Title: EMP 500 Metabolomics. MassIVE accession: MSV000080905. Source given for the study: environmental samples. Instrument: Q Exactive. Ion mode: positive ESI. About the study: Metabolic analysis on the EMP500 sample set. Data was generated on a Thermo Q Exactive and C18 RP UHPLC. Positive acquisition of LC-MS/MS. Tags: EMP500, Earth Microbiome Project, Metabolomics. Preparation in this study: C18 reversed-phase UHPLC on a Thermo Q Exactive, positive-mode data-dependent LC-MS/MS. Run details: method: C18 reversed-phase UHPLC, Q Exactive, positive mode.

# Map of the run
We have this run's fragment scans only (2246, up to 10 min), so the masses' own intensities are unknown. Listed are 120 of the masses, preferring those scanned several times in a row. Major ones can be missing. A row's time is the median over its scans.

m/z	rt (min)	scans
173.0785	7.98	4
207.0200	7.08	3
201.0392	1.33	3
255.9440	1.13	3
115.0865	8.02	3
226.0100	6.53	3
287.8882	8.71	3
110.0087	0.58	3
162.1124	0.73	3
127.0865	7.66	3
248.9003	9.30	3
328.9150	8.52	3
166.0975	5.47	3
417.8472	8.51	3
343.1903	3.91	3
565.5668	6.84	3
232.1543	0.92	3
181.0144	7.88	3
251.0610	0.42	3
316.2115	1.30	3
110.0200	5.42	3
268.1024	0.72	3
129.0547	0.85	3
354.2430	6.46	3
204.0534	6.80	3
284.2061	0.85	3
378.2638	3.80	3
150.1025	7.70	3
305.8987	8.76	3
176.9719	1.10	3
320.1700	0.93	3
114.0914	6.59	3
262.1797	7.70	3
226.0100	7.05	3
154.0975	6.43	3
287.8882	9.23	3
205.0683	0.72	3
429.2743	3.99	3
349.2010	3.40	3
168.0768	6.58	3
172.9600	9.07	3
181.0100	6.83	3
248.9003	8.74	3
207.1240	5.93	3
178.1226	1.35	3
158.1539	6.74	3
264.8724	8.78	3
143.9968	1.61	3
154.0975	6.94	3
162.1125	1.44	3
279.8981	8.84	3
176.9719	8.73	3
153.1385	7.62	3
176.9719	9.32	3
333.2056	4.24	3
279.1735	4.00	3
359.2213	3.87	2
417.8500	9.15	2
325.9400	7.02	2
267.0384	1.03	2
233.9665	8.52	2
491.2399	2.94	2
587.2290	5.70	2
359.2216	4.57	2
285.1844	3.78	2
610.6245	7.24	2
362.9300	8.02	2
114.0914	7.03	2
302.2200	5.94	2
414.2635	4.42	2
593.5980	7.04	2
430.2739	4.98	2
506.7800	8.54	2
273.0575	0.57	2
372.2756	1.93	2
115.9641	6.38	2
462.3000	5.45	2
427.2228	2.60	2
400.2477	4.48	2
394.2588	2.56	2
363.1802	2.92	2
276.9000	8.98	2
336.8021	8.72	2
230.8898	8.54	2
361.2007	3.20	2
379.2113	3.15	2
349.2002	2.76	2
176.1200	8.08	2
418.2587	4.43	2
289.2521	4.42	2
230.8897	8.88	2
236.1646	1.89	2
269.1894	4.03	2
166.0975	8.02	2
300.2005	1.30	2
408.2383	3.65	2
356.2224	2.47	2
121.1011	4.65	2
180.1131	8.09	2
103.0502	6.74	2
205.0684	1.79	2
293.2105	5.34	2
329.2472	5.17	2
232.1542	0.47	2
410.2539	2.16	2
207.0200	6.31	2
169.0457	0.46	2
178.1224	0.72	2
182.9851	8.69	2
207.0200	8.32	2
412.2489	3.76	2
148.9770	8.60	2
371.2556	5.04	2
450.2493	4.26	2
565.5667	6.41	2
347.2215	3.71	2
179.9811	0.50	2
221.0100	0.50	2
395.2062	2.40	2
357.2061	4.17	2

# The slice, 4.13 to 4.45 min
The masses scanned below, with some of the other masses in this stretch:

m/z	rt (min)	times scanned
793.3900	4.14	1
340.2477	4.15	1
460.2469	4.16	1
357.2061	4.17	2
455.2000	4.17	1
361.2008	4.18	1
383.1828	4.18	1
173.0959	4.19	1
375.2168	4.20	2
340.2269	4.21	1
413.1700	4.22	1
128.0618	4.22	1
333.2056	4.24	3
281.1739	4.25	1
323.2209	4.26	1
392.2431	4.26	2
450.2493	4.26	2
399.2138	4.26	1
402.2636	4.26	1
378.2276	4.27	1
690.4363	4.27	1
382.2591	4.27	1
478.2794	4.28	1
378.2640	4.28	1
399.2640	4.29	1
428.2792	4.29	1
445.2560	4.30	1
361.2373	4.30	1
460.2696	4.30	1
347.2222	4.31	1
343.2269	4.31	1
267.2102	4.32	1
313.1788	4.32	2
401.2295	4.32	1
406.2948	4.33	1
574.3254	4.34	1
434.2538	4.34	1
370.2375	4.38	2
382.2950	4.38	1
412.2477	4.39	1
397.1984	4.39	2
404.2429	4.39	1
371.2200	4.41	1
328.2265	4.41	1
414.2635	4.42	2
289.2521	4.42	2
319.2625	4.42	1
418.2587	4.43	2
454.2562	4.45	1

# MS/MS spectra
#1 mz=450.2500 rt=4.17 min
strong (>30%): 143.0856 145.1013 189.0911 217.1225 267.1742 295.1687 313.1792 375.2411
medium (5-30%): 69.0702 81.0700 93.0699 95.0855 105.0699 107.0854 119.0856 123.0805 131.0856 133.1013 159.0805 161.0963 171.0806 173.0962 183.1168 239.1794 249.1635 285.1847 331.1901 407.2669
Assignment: Ion formula probably C24H36NO7+. A better scan would help confirm this. Estimated probability 0.57.
Assigned peaks: 375.2411 C22H33NO4+• | 331.1901 C20H27O4+ | 313.1792 C20H25O3+ | 285.1847 C19H25O2+ | 267.1742 C19H23O+ | 239.1794 C18H23+ | 217.1225 C14H17O2+ | 189.0911 C12H13O2+ | 183.1168 C14H15+ | 173.0962 C12H13O+ | 171.0806 C12H11O+ | 161.0963 C11H13O+ | 159.0805 C11H11O+ | 143.0856 C11H11+ | 133.1013 C10H13+ | 123.0805 C8H11O+ | 119.0856 C9H11+ | 107.0854 C8H11+ | 105.0699 C8H9+ | 95.0855 C7H11+ | 93.0699 C7H9+ | 81.0700 C6H9+ | 69.0702 C5H9+

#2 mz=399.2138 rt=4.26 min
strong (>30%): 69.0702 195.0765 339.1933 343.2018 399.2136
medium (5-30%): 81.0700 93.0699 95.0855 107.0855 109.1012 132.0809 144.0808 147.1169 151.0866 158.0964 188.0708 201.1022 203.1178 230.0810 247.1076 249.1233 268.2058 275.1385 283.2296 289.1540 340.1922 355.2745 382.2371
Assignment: The ion is C22H32NaO5+. A better scan would help confirm this.

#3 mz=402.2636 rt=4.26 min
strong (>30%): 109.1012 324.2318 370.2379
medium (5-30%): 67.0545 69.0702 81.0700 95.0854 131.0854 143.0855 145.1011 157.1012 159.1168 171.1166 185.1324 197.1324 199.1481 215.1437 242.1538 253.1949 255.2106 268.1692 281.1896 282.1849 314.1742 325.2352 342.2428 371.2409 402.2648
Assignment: Ion C24H36NO4+, likely [M+H]+ of C24H35NO4; structure open. Estimated probability 0.83.
Assigned peaks: 402.2648 C24H36NO4+ precursor | 370.2379 C23H32NO3+ | 342.2428 C22H32NO2+ | 324.2318 C22H30NO+ | 314.1742 C19H24NO3+ | 282.1849 C19H24NO+ | 281.1896 C20H25O+ | 268.1692 C18H22NO+ | 255.2106 C19H27+ | 253.1949 C19H25+ | 242.1538 C16H20NO+ | 215.1437 C15H19O+ | 199.1481 C15H19+ | 197.1324 C15H17+ | 185.1324 C14H17+ | 171.1166 C13H15+ | 159.1168 C12H15+ | 157.1012 C12H13+ | 143.0855 C11H11+ | 109.1012 C8H13+ | 95.0854 C7H11+ | 81.0700 C6H9+ | 69.0702 C5H9+ | 67.0545 C5H7+

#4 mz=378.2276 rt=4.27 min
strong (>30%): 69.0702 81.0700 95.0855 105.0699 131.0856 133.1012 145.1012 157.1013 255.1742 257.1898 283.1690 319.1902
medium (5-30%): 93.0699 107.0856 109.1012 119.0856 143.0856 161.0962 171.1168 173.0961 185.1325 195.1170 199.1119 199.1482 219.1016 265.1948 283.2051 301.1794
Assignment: Ion formula probably C21H32NO5+. Estimated probability 0.83.
Assigned peaks: 319.1902 C19H27O4+ | 301.1794 C19H25O3+ | 283.2051 C20H27O+ | 283.1690 C19H23O2+ | 265.1948 C20H25+ | 257.1898 C18H25O+ | 255.1742 C18H23O+ | 219.1016 C13H15O3+ | 199.1482 C15H19+ | 199.1119 C14H15O+ | 195.1170 C15H15+ | 185.1325 C14H17+ | 173.0961 C12H13O+ | 171.1168 C13H15+ | 161.0962 C11H13O+ | 157.1013 C12H13+ | 143.0856 C11H11+ | 133.1012 C10H13+ | 119.0856 C9H11+ | 109.1012 C8H13+ | 107.0856 C8H11+ | 105.0699 C8H9+ | 95.0855 C7H11+ | 93.0699 C7H9+ | 81.0700 C6H9+ | 69.0702 C5H9+

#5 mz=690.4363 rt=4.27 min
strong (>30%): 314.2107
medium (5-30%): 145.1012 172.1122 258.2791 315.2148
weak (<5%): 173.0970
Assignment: Small ions: 172.1122 C12H14N+. No formula scored well. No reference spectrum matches.

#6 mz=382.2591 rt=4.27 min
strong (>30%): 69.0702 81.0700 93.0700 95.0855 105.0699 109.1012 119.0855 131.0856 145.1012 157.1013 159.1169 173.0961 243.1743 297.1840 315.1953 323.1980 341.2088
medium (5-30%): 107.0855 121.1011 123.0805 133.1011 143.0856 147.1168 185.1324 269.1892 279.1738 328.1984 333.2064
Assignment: Ion formula probably C21H36NO5+. A better scan would help confirm this. Estimated probability 0.70.
Assigned peaks: 333.2064 C20H29O4+ | 315.1953 C20H27O3+ | 297.1840 C20H25O2+ | 279.1738 C20H23O+ | 269.1892 C19H25O+ | 185.1324 C14H17+ | 173.0961 C12H13O+ | 159.1169 C12H15+ | 157.1013 C12H13+ | 147.1168 C11H15+ | 143.0856 C11H11+ | 133.1011 C10H13+ | 123.0805 C8H11O+ | 121.1011 C9H13+ | 119.0855 C9H11+ | 109.1012 C8H13+ | 107.0855 C8H11+ | 105.0699 C8H9+ | 95.0855 C7H11+ | 93.0700 C7H9+ | 81.0700 C6H9+ | 69.0702 C5H9+

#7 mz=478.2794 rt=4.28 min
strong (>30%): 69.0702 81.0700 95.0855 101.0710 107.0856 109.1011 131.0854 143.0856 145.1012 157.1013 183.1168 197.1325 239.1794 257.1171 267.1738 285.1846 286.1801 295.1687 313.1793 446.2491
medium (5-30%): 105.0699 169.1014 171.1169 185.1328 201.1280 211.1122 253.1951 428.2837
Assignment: Ion formula probably C26H40NO7+. Estimated probability 0.83.
Assigned peaks: 313.1793 C20H25O3+ | 286.1801 C18H24NO2+ | 285.1846 C19H25O2+ | 267.1738 C19H23O+ | 257.1171 C16H17O3+ | 253.1951 C19H25+ | 239.1794 C18H23+ | 211.1122 C15H15O+ | 201.1280 C14H17O+ | 197.1325 C15H17+ | 185.1328 C14H17+ | 183.1168 C14H15+ | 171.1169 C13H15+ | 169.1014 C13H13+ | 157.1013 C12H13+ | 143.0856 C11H11+ | 109.1011 C8H13+ | 107.0856 C8H11+ | 105.0699 C8H9+ | 95.0855 C7H11+ | 81.0700 C6H9+ | 69.0702 C5H9+

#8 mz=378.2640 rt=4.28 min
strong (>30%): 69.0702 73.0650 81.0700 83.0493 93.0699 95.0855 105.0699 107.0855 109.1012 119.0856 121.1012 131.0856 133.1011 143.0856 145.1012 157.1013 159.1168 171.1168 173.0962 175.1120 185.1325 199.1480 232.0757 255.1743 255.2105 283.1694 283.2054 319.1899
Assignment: The ion is C22H36NO4+. Estimated probability 1.00.
Assigned peaks: 319.1899 C19H27O4+ | 283.2054 C20H27O+ | 283.1694 C19H23O2+ | 255.2105 C19H27+ | 199.1480 C15H19+ | 185.1325 C14H17+ | 175.1120 C12H15O+ | 173.0962 C12H13O+ | 171.1168 C13H15+ | 159.1168 C12H15+ | 157.1013 C12H13+ | 143.0856 C11H11+ | 133.1011 C10H13+ | 121.1012 C9H13+ | 119.0856 C9H11+ | 109.1012 C8H13+ | 107.0855 C8H11+ | 105.0699 C8H9+ | 95.0855 C7H11+ | 93.0699 C7H9+ | 83.0493 C5H7O+ | 81.0700 C6H9+ | 73.0650 C4H9O+ | 69.0702 C5H9+

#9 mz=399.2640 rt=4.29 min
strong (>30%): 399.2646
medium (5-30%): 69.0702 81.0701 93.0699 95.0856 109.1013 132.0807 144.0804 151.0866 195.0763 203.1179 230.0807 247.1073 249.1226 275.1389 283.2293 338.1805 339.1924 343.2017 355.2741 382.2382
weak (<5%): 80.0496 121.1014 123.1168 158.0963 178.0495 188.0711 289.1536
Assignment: Level 4: C24H35N2O3+.
Assigned peaks: 399.2646 C24H35N2O3+ precursor | 382.2382 C24H32NO3+ | 355.2741 C23H35N2O+ | 343.2017 C20H27N2O3+ | 289.1536 C16H21N2O3+ | 283.2293 C20H29N+• | 275.1389 C15H19N2O3+ | 249.1226 C13H17N2O3+ | 247.1073 C13H15N2O3+ | 230.0807 C13H12NO3+ | 203.1179 C12H15N2O+ | 195.0763 C9H11N2O3+ | 188.0711 C11H10NO2+ | 178.0495 C9H8NO3+ | 158.0963 C11H12N+ | 151.0866 C8H11N2O+ | 144.0804 C10H10N+ | 132.0807 C9H10N+ | 123.1168 C9H15+ | 121.1014 C9H13+ | 109.1013 C8H13+ | 95.0856 C7H11+ | 93.0699 C7H9+ | 81.0701 C6H9+ | 80.0496 C5H6N+ | 69.0702 C5H9+

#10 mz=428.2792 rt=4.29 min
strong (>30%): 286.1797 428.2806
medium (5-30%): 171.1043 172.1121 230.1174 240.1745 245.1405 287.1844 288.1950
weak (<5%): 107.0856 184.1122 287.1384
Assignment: The ion is C26H38NO4+. Estimated probability 0.94.
Assigned peaks: 428.2806 C26H38NO4+ precursor | 288.1950 C18H26NO2+ | 286.1797 C18H24NO2+ | 240.1745 C17H22N+ | 230.1174 C14H16NO2+ | 184.1122 C13H14N+ | 172.1121 C12H14N+ | 171.1043 C12H13N+• | 107.0856 C8H11+

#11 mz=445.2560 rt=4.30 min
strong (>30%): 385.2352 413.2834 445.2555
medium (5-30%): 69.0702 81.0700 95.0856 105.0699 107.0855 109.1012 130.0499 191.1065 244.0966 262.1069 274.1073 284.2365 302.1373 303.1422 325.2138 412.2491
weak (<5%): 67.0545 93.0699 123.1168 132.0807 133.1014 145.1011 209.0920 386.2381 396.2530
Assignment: Ion formula probably C24H38NaO6+. Estimated probability 0.59.
Assigned peaks: 445.2555 C24H38NaO6+ precursor | 385.2352 C22H34NaO4+ | 325.2138 C20H30NaO2+ | 191.1065 C12H15O2+ | 133.1014 C10H13+ | 123.1168 C9H15+ | 109.1012 C8H13+ | 107.0855 C8H11+ | 105.0699 C8H9+ | 95.0856 C7H11+ | 93.0699 C7H9+ | 81.0700 C6H9+ | 69.0702 C5H9+ | 67.0545 C5H7+

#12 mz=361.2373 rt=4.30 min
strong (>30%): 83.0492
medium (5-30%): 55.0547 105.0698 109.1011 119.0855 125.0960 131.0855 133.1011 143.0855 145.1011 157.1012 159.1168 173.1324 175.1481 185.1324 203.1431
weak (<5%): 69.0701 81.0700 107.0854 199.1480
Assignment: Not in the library, but it fragments like Stenbolone acetate (CC(=O)OC1CCC2C3CCC4CC(=O)C(C)=CC4(C)C3CCC12C) offset by +15.9949 = +O. Ion C22H33O4+, neutral C22H32O4. Treat the relationship as a lead only.
Assigned peaks: 203.1431 C14H19O+ | 185.1324 C14H17+ | 173.1324 C13H17+ | 159.1168 C12H15+ | 157.1012 C12H13+ | 143.0855 C11H11+ | 133.1011 C10H13+ | 125.0960 C8H13O+ | 119.0855 C9H11+ | 109.1011 C8H13+ | 107.0854 C8H11+ | 105.0698 C8H9+ | 83.0492 C5H7O+ | 81.0700 C6H9+ | 69.0701 C5H9+ | 55.0547 C4H7+

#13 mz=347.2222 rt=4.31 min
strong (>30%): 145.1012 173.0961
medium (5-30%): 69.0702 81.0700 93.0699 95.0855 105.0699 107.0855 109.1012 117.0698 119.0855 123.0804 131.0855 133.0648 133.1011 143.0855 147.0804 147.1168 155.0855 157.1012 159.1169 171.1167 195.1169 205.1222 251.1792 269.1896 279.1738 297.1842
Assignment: The ion is C21H31O4+. Estimated probability 1.00.
Assigned peaks: 297.1842 C20H25O2+ | 279.1738 C20H23O+ | 269.1896 C19H25O+ | 251.1792 C19H23+ | 205.1222 C13H17O2+ | 173.0961 C12H13O+ | 171.1167 C13H15+ | 159.1169 C12H15+ | 157.1012 C12H13+ | 155.0855 C12H11+ | 147.1168 C11H15+ | 147.0804 C10H11O+ | 143.0855 C11H11+ | 133.1011 C10H13+ | 133.0648 C9H9O+ | 123.0804 C8H11O+ | 119.0855 C9H11+ | 117.0698 C9H9+ | 109.1012 C8H13+ | 107.0855 C8H11+ | 105.0699 C8H9+ | 95.0855 C7H11+ | 93.0699 C7H9+ | 81.0700 C6H9+ | 69.0702 C5H9+

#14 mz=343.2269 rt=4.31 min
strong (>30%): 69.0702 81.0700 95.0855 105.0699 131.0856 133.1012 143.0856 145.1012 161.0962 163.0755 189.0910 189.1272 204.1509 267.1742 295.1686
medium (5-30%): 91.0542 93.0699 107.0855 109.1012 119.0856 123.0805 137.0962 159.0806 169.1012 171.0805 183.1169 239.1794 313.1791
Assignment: The ion is C22H31O3+. Estimated probability 0.97.
Assigned peaks: 313.1791 C20H25O3+ | 295.1686 C20H23O2+ | 267.1742 C19H23O+ | 239.1794 C18H23+ | 204.1509 C14H20O+• | 189.1272 C13H17O+ | 189.0910 C12H13O2+ | 183.1169 C14H15+ | 171.0805 C12H11O+ | 169.1012 C13H13+ | 163.0755 C10H11O2+ | 161.0962 C11H13O+ | 159.0806 C11H11O+ | 143.0856 C11H11+ | 137.0962 C9H13O+ | 133.1012 C10H13+ | 123.0805 C8H11O+ | 119.0856 C9H11+ | 109.1012 C8H13+ | 107.0855 C8H11+ | 105.0699 C8H9+ | 95.0855 C7H11+ | 93.0699 C7H9+ | 91.0542 C7H7+ | 81.0700 C6H9+ | 69.0702 C5H9+
Candidates for C22H30O3 [M+H]+, with the chance of each: 5% CC(C=O)C1CCC2C3CC(=O)C4=CC(=O)CCC4(C)C3CCC12C | 5% CC(CO)C1CCC2C3C=CC4=CC(=O)C5OC5C4(C)C3CCC12C | 90% none of these

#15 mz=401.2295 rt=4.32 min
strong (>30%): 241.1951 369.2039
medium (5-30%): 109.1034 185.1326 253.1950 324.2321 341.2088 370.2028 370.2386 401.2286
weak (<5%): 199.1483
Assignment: The ion is C22H34NaO5+. Estimated probability 0.92.
Assigned peaks: 401.2286 C22H34NaO5+ precursor | 369.2039 C21H30NaO4+ | 341.2088 C20H30NaO3+ | 253.1950 C19H25+ | 241.1951 C18H25+ | 199.1483 C15H19+ | 185.1326 C14H17+

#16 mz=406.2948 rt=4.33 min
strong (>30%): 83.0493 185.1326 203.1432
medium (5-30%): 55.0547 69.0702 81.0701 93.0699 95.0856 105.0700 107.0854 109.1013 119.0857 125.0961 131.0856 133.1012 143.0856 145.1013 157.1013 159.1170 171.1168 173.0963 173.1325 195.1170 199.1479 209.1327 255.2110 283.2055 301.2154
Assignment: Ion C24H40NO4+, likely [M+NH4]+ of C24H36O4; structure open. Estimated probability 0.99.
Assigned peaks: 301.2154 C20H29O2+ | 255.2110 C19H27+ | 209.1327 C16H17+ | 203.1432 C14H19O+ | 199.1479 C15H19+ | 195.1170 C15H15+ | 185.1326 C14H17+ | 173.1325 C13H17+ | 173.0963 C12H13O+ | 171.1168 C13H15+ | 159.1170 C12H15+ | 157.1013 C12H13+ | 143.0856 C11H11+ | 133.1012 C10H13+ | 125.0961 C8H13O+ | 119.0857 C9H11+ | 109.1013 C8H13+ | 107.0854 C8H11+ | 105.0700 C8H9+ | 95.0856 C7H11+ | 93.0699 C7H9+ | 83.0493 C5H7O+ | 81.0701 C6H9+ | 69.0702 C5H9+ | 55.0547 C4H7+

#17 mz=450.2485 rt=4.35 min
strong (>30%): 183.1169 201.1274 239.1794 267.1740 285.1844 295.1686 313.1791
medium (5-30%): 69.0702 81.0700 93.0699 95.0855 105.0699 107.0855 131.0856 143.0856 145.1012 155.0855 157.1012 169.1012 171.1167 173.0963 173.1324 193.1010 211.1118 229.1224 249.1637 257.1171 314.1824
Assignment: Ion C24H36NO7+, likely [M+NH4]+ of C24H32O7; structure open. Estimated probability 1.00.
Assigned peaks: 313.1791 C20H25O3+ | 285.1844 C19H25O2+ | 267.1740 C19H23O+ | 257.1171 C16H17O3+ | 239.1794 C18H23+ | 229.1224 C15H17O2+ | 211.1118 C15H15O+ | 201.1274 C14H17O+ | 193.1010 C15H13+ | 183.1169 C14H15+ | 173.1324 C13H17+ | 173.0963 C12H13O+ | 171.1167 C13H15+ | 169.1012 C13H13+ | 157.1012 C12H13+ | 155.0855 C12H11+ | 143.0856 C11H11+ | 107.0855 C8H11+ | 105.0699 C8H9+ | 95.0855 C7H11+ | 93.0699 C7H9+ | 81.0700 C6H9+ | 69.0702 C5H9+

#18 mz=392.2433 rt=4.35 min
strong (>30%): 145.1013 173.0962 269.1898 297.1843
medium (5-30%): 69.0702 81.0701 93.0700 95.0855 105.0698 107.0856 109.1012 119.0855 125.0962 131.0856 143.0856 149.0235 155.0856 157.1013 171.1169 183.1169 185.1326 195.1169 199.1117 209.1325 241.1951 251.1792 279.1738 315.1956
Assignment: Ion C22H34NO5+, likely [M+NH4]+ of C22H30O5; structure open. Estimated probability 0.99.
Assigned peaks: 315.1956 C20H27O3+ | 297.1843 C20H25O2+ | 279.1738 C20H23O+ | 269.1898 C19H25O+ | 251.1792 C19H23+ | 241.1951 C18H25+ | 209.1325 C16H17+ | 199.1117 C14H15O+ | 195.1169 C15H15+ | 185.1326 C14H17+ | 183.1169 C14H15+ | 173.0962 C12H13O+ | 171.1169 C13H15+ | 157.1013 C12H13+ | 155.0856 C12H11+ | 149.0235 C8H5O3+ | 143.0856 C11H11+ | 125.0962 C8H13O+ | 119.0855 C9H11+ | 109.1012 C8H13+ | 107.0856 C8H11+ | 105.0698 C8H9+ | 95.0855 C7H11+ | 93.0700 C7H9+ | 81.0701 C6H9+ | 69.0702 C5H9+
Candidates for C22H30O5 [M+NH4]+, with the chance of each: 30% CC(=O)OC1OC(=O)C(CCC=C(C)C)C2CCC(C)=CCC=C(C=O)C12 | 70% none of these

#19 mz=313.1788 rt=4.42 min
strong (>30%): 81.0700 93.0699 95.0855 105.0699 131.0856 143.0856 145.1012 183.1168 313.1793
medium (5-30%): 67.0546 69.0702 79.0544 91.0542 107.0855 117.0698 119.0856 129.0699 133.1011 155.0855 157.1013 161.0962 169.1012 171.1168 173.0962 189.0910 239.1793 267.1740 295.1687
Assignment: Level 3: related to the [M+H]+ ion of 9-hydroxy-1,4a-dimethyl-7-propan-2-yl-2,3,4,9,10,10a-hexahydrophenanthrene-1-carboxylic acid, CC(C)c1ccc2c(c1)C(O)CC1C(C)(C(=O)O)CCCC21C, with -H4 (-4.0313 Da). Formula C20H24O3, [M+H]+. The scaffold is a hypothesis.
Assigned peaks: 313.1793 C20H25O3+ precursor | 183.1168 C14H15+ | 173.0962 C12H13O+ | 171.1168 C13H15+ | 169.1012 C13H13+ | 161.0962 C11H13O+ | 157.1013 C12H13+ | 155.0855 C12H11+ | 143.0856 C11H11+ | 133.1011 C10H13+ | 129.0699 C10H9+ | 119.0856 C9H11+ | 117.0698 C9H9+ | 107.0855 C8H11+ | 105.0699 C8H9+ | 95.0855 C7H11+ | 93.0699 C7H9+ | 91.0542 C7H7+ | 81.0700 C6H9+ | 79.0544 C6H7+ | 69.0702 C5H9+ | 67.0546 C5H7+

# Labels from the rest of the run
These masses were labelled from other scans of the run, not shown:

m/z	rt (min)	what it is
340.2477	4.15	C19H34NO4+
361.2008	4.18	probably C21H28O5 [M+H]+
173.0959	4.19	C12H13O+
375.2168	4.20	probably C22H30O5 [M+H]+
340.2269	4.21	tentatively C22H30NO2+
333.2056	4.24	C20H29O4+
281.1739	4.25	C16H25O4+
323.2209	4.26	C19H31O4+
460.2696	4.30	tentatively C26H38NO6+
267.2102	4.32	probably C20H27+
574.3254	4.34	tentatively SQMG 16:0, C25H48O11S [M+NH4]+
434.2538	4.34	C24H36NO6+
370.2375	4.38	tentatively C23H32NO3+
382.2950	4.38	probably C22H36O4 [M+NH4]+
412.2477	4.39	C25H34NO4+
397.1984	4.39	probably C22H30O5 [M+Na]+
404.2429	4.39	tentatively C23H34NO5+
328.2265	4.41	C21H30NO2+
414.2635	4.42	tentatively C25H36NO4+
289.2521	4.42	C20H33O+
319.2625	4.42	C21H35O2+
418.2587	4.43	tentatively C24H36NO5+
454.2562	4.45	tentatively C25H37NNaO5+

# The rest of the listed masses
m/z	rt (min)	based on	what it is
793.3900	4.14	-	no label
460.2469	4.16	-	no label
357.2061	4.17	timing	probably [M+H-H2O]+ of the molecule that gives 375.2168 (C22H30O5)
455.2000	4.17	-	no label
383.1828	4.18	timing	probably [M+Na]+ of the molecule that gives 361.2008 (C21H28O5)
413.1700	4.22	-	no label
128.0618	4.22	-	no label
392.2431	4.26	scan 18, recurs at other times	probably C22H30O5 [M+NH4]+ (perhaps background, or a peak's tail)
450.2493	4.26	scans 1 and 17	probably C24H32O7 [M+NH4]+
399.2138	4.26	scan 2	probably C22H32NaO5+
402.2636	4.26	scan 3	probably C24H35NO4 [M+H]+
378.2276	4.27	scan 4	tentatively C21H32NO5+
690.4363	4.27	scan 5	no label
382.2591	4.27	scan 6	tentatively C21H36NO5+
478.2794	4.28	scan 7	tentatively C26H40NO7+
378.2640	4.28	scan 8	C22H36NO4+
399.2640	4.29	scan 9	C24H35N2O3+
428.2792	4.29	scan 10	C26H38NO4+
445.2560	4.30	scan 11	tentatively C24H38NaO6+
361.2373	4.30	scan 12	C22H33O4+
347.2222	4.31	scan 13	C21H31O4+
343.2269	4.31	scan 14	C22H31O3+
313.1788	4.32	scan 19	probably C20H24O3 [M+H]+
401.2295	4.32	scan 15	C22H34NaO5+
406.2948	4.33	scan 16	probably C24H36O4 [M+NH4]+
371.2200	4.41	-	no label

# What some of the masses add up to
- At 4.18 min, 2 masses probably come from one molecule, C21H28O5: 361.2008 [M+H]+ and 383.1828 [M+Na]+.
- At 4.20 min, 2 masses probably come from one molecule, C22H30O5: 375.2168 [M+H]+ and 357.2061 [M+H-H2O]+.